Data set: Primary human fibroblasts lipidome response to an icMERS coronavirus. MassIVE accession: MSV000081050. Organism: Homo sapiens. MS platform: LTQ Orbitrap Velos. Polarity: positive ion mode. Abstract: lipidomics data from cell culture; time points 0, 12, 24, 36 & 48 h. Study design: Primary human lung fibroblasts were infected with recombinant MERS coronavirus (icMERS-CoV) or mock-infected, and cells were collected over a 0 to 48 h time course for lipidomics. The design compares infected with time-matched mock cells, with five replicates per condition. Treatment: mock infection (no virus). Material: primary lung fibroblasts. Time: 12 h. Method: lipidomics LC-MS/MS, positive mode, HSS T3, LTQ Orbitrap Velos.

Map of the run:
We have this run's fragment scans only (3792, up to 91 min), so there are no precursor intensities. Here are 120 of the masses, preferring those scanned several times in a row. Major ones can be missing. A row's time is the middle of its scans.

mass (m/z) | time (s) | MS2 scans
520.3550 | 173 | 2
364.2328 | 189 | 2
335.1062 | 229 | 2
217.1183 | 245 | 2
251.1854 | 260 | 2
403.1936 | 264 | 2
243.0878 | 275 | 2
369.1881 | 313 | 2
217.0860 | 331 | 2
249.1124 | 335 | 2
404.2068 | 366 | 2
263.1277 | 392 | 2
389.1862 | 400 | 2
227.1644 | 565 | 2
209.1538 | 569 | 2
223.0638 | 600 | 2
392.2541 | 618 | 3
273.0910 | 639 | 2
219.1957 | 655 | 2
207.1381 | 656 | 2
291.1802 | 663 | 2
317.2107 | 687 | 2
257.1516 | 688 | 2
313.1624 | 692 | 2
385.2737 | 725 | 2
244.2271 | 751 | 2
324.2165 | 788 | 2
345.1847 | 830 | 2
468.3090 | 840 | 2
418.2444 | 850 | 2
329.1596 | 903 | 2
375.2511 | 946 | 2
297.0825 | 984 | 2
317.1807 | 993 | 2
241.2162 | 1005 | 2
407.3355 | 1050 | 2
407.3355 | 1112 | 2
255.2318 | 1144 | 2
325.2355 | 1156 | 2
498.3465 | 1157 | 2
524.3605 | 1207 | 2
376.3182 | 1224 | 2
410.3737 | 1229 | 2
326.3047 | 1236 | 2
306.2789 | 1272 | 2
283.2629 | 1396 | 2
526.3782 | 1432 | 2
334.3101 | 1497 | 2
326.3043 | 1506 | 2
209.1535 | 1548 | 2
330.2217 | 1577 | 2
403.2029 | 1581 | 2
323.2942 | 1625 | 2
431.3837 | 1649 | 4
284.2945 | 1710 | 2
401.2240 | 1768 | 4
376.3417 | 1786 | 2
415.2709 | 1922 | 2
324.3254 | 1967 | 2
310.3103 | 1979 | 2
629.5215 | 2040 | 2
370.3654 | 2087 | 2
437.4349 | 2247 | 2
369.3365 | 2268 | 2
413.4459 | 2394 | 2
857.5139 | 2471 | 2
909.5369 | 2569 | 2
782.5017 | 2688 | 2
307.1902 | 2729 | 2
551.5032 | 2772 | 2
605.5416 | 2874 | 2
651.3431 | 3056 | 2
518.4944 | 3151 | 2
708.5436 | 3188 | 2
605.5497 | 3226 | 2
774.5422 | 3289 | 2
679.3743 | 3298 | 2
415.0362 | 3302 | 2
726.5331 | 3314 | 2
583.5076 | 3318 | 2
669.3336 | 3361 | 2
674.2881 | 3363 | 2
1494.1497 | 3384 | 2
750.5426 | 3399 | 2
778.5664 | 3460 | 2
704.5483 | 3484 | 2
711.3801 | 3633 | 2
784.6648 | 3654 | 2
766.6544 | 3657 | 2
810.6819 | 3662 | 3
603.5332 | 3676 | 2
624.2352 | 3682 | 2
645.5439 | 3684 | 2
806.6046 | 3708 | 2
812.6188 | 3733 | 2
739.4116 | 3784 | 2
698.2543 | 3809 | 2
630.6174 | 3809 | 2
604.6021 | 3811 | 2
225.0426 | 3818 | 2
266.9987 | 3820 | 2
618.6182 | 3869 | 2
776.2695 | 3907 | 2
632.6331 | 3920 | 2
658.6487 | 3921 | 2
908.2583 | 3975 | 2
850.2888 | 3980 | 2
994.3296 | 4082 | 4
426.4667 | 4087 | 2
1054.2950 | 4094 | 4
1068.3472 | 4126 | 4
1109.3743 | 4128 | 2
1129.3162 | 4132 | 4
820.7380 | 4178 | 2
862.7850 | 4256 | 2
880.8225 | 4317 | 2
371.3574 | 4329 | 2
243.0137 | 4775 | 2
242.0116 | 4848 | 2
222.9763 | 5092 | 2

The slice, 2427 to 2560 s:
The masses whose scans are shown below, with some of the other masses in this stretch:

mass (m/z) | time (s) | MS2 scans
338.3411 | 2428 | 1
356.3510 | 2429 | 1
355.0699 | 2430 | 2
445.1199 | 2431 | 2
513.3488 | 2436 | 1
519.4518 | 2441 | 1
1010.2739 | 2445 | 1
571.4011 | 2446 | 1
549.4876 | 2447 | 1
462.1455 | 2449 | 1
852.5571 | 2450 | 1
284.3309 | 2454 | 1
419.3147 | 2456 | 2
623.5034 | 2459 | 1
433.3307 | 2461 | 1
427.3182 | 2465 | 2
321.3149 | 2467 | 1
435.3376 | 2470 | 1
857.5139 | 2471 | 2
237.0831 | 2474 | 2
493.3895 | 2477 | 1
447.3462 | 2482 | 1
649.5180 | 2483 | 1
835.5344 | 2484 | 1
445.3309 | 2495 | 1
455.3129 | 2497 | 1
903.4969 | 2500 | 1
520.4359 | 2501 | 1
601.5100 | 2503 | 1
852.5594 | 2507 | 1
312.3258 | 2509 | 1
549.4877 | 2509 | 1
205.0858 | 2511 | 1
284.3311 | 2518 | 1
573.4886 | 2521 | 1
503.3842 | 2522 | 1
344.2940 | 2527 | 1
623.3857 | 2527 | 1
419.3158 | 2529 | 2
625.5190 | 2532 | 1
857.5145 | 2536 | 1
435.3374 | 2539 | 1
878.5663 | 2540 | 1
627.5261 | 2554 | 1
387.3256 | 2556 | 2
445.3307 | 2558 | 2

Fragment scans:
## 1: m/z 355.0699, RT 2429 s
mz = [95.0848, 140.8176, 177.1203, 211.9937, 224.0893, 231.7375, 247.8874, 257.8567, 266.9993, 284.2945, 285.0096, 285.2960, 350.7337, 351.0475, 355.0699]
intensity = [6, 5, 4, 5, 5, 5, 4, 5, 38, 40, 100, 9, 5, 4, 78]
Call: Likely siloxane background ion. A better scan would help confirm this.

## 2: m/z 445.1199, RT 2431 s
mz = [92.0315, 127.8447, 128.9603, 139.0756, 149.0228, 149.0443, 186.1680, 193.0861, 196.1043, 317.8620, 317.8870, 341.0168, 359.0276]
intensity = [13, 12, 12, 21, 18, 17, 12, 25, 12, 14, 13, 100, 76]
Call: By mass alone: 149.0443 C5H9O5+, 139.0756 C8H11O2+.

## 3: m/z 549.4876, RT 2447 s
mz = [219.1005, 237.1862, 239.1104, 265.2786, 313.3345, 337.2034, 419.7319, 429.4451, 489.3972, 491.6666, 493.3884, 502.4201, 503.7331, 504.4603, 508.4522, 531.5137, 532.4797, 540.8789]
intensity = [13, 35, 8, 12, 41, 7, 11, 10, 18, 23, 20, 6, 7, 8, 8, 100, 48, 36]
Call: Ion formula C35H65O4+; adduct and structure open. A better scan would help confirm this. Much of the strong signal is not assigned to this ion.

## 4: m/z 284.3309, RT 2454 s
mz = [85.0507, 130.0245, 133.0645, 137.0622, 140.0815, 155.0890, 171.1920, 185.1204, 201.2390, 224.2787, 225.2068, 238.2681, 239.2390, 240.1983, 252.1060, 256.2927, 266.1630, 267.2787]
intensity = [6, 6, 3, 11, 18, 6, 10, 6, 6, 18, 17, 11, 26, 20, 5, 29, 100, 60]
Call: Best ion formula, uncertain: C19H42N+. Much of the strong signal is not assigned to this ion.

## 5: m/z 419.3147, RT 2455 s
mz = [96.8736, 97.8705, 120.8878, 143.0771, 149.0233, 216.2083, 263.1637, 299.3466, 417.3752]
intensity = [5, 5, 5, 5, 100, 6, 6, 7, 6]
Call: Ion C26H43O4+, likely [M+H]+ of C26H42O4; structure open.
Possible structures for C26H42O4 [M+H]+ (probability): 0.21 Diisononyl phthalate, CC(C)CCCCCCOC(=O)c1ccccc1C(=O)OCCCCCCC(C)C; 0.06 Octyl decyl phthalate, CCCCCCCCCCOC(=O)c1ccccc1C(=O)OCCCCCCCC; 0.04 1-O-dodecyl 2-O-(4-methylpentyl) benzene-1,2-dicarboxylate, CCCCCCCCCCCCOC(=O)c1ccccc1C(=O)OCCCC(C)C; 0.03 Dinonyl phthalate, CCCCCCCCCOC(=O)c1ccccc1C(=O)OCCCCCCCCC; 0.66 something else
Fragment ions: 263.1637 = C16H23O3+; 149.0233 = C8H5O3+

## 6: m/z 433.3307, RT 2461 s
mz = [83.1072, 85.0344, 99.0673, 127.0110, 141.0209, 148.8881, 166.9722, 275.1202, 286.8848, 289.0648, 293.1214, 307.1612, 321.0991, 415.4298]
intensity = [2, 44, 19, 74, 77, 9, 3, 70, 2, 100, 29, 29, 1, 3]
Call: Best ion formula, uncertain: C27H45O4+. A better scan would help confirm this. Much of the strong signal is not assigned to this ion.

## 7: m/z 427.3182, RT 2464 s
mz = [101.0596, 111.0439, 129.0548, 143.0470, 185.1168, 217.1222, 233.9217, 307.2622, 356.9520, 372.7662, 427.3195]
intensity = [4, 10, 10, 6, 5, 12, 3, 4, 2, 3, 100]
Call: Best ion formula, uncertain: C26H44NaO3+.
Possible structures for C26H44O3 [M+Na]+ (probability): 0.24 1-(4-hydroxyphenyl)ethyl octadecanoate, CCCCCCCCCCCCCCCCCC(=O)OC(C)c1ccc(O)cc1; 0.76 something else
Fragment ions: 427.3195 = precursor; 307.2622 = C20H35O2+; 217.1222 = C14H17O2+; 185.1168 = C10H17O3+; 143.0470 = C8H8NaO+; 129.0548 = C6H9O3+; 111.0439 = C6H7O2+; 101.0596 = C5H9O2+

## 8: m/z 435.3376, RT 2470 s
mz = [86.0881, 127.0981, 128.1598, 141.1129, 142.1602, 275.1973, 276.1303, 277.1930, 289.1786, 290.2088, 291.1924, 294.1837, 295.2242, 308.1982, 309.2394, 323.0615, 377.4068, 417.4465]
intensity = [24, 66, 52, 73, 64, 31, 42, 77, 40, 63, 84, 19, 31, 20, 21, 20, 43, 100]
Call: By mass alone: 141.1129 C6H13N4+.

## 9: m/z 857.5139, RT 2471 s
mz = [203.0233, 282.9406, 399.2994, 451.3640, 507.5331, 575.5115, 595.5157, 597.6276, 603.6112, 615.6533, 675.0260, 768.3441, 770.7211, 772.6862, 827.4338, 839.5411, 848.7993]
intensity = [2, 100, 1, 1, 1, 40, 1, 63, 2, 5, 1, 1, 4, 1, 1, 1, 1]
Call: Best ion formula, uncertain: C43H79NaO13P+. Much of the strong signal is not assigned to this ion.

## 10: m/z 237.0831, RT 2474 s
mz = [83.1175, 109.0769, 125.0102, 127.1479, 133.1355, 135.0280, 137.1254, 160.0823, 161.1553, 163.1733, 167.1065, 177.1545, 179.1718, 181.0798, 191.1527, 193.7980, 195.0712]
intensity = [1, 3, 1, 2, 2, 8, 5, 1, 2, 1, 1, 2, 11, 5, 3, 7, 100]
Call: Likely inorganic or metal-containing ion. A better scan would help confirm this.

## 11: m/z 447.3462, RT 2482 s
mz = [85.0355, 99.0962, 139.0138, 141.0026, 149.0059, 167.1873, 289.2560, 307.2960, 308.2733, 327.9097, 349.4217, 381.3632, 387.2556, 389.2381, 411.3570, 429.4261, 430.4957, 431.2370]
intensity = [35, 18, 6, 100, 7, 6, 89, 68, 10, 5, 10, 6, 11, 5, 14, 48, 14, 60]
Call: Best ion formula, uncertain: C28H47O4+. Much of the strong signal is not assigned to this ion.

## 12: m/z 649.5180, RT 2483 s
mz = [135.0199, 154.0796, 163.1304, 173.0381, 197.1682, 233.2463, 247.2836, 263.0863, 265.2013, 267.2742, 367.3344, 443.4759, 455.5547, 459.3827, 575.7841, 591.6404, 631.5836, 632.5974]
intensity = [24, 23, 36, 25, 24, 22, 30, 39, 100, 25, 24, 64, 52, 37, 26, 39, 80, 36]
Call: Best ion formula, uncertain: C43H69O4+. Much of the strong signal is not assigned to this ion.

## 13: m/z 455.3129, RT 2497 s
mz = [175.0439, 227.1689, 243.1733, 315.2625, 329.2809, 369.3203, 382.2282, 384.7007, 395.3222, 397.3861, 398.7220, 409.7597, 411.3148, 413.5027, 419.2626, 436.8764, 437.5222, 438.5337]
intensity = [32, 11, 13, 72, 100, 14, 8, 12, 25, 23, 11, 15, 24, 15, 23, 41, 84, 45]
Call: Best ion formula, uncertain: C27H44NaO4+. Another ion of the same compound would help confirm this.

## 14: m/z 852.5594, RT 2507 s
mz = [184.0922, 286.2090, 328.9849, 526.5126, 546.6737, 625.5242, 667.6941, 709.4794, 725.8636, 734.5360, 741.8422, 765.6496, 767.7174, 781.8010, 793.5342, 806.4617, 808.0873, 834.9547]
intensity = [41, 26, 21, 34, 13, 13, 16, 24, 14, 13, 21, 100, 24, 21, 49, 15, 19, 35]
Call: Best ion formula, uncertain: C43H83NO13P+. Another ion of the same compound would help confirm this. Much of the strong signal is not assigned to this ion.

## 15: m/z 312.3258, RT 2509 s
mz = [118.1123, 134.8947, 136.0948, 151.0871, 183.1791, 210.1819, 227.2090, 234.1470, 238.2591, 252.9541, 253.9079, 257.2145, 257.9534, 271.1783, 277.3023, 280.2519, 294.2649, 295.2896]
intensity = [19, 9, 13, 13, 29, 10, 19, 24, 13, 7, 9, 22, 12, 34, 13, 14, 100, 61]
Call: Best ion formula, uncertain: C20H42NO+. A better scan would help confirm this. Much of the strong signal is not assigned to this ion.

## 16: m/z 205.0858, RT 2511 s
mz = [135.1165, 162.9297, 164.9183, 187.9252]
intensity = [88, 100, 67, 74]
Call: Likely inorganic or metal-containing ion. A better scan would help confirm this.

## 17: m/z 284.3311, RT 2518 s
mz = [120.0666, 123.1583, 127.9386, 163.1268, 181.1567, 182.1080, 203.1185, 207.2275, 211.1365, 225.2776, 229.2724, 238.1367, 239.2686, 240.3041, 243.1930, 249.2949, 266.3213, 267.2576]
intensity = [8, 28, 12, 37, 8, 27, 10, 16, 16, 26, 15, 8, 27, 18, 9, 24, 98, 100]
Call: Best ion formula, uncertain: C19H42N+. Much of the strong signal is not assigned to this ion.

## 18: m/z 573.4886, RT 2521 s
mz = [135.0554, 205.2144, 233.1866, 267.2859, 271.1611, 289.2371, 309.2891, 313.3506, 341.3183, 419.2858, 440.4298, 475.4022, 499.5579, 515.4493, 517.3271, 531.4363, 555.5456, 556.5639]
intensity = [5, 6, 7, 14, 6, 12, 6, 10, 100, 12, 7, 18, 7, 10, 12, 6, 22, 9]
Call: Best ion formula, uncertain: C37H65O4+. A better scan would help confirm this.

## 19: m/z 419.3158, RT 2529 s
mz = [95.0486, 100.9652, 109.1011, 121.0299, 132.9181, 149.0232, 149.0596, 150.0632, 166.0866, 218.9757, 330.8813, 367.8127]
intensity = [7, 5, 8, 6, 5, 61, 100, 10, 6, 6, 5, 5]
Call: Ion C26H43O4+, likely [M+H]+ of C26H42O4; structure open.
Fragment ions: 149.0596 = C9H9O2+; 149.0232 = C8H5O3+; 109.1011 = C8H13+; 95.0486 = C6H7O+

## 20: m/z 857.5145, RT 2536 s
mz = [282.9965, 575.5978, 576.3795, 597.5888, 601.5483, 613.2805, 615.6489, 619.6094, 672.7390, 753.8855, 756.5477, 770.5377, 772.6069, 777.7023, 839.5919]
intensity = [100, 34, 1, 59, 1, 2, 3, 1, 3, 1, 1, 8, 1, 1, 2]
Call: Tentatively the lipid PI 34:2 (C43H79O13P, [M+Na]+). A better scan would help confirm this.
Fragment ions: 282.9965 = C9H9NaO7P+

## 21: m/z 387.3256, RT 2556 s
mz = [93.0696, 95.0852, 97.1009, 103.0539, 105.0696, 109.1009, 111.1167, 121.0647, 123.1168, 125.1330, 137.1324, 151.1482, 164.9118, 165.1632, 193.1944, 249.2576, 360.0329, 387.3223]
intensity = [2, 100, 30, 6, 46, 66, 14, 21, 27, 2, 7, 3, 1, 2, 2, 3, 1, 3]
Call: Ion formula C26H43O2+; adduct and structure open.
Fragment ions: 387.3223 = precursor; 137.1324 = C10H17+; 123.1168 = C9H15+; 121.0647 = C8H9O+; 111.1167 = C8H15+; 109.1009 = C8H13+; 105.0696 = C8H9+; 103.0539 = C8H7+; 97.1009 = C7H13+; 95.0852 = C7H11+

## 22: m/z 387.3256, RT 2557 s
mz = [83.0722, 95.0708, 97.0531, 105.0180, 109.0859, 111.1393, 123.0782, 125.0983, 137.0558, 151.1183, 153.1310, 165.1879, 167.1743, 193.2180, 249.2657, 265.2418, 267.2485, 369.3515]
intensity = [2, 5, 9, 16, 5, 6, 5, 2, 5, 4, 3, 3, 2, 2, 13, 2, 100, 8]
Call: Ion formula C26H43O2+; adduct and structure open. A better scan would help confirm this. Much of the strong signal is not assigned to this ion.

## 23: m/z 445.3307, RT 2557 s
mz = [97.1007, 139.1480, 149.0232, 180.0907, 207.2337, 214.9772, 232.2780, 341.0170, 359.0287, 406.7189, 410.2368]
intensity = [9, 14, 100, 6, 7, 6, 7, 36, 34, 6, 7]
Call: Ion C28H45O4+, likely [M+H]+ of C28H44O4; structure open.
Possible structures for C28H44O4 [M+H]+ (probability): 0.11 CCCCCCC=CCCOC(=O)c1ccccc1C(=O)OCCCCCCCCCC (in silico); 0.89 something else
Fragment ions: 149.0232 = C8H5O3+; 139.1480 = C10H19+; 97.1007 = C7H13+

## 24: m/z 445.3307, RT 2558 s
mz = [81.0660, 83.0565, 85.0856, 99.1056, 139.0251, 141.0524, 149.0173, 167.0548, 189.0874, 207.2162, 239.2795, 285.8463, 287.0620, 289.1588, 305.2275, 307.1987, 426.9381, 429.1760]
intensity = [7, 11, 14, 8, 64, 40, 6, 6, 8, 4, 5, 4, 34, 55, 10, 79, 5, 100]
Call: Best ion formula, uncertain: C28H45O4+. A better scan would help confirm this. Much of the strong signal is not assigned to this ion.

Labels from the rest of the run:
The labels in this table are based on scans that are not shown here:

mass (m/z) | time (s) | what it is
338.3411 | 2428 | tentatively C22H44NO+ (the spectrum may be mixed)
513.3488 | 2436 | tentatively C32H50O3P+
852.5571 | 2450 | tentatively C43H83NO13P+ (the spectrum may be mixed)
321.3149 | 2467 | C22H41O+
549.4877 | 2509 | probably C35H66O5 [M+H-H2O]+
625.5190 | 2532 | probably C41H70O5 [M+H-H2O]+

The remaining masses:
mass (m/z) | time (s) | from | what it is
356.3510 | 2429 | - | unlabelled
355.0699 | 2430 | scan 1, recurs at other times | probably a siloxane background ion (perhaps background, or a peak's tail)
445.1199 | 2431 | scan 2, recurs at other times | unlabelled (perhaps background, or a peak's tail)
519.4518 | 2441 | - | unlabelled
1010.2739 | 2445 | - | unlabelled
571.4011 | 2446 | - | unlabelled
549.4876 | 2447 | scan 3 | probably C35H65O4+ (the spectrum may be mixed)
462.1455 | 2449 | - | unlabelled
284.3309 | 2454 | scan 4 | tentatively C19H42N+ (the spectrum may be mixed)
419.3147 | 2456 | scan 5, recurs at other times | probably C26H42O4 [M+H]+ (perhaps background, or a peak's tail)
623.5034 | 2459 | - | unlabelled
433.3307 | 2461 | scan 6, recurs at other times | tentatively C27H45O4+ (the spectrum may be mixed) (perhaps background, or a peak's tail)
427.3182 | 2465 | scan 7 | tentatively C26H44NaO3+
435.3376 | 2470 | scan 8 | unlabelled
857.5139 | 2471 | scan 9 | tentatively C43H79NaO13P+ (the spectrum may be mixed)
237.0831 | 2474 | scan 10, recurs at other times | probably an inorganic or metal-containing ion (perhaps background, or a peak's tail)
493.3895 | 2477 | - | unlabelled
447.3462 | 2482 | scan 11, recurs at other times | tentatively C28H47O4+ (the spectrum may be mixed) (perhaps background, or a peak's tail)
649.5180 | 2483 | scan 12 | tentatively C43H69O4+ (the spectrum may be mixed)
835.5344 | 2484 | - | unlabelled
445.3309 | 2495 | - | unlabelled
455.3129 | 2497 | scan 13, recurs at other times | tentatively C27H44NaO4+ (perhaps background, or a peak's tail)
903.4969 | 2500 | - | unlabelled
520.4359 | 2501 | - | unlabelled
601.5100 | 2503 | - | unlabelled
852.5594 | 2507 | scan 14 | tentatively C43H83NO13P+ (the spectrum may be mixed)
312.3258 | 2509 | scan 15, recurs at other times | tentatively C20H42NO+ (the spectrum may be mixed) (perhaps background, or a peak's tail)
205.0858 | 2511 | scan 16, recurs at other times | probably an inorganic or metal-containing ion (perhaps background, or a peak's tail)
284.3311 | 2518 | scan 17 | tentatively C19H42N+ (the spectrum may be mixed)
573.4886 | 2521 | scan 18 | tentatively C37H65O4+
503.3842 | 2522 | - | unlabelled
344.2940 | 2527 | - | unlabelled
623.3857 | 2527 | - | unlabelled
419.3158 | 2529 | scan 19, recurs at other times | probably C26H42O4 [M+H]+ (perhaps background, or a peak's tail)
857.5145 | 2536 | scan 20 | tentatively PI 34:2, C43H79O13P [M+Na]+
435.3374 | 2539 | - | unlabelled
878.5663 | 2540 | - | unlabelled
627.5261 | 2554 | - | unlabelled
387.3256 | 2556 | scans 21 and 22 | C26H43O2+
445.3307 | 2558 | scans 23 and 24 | probably C28H44O4 [M+H]+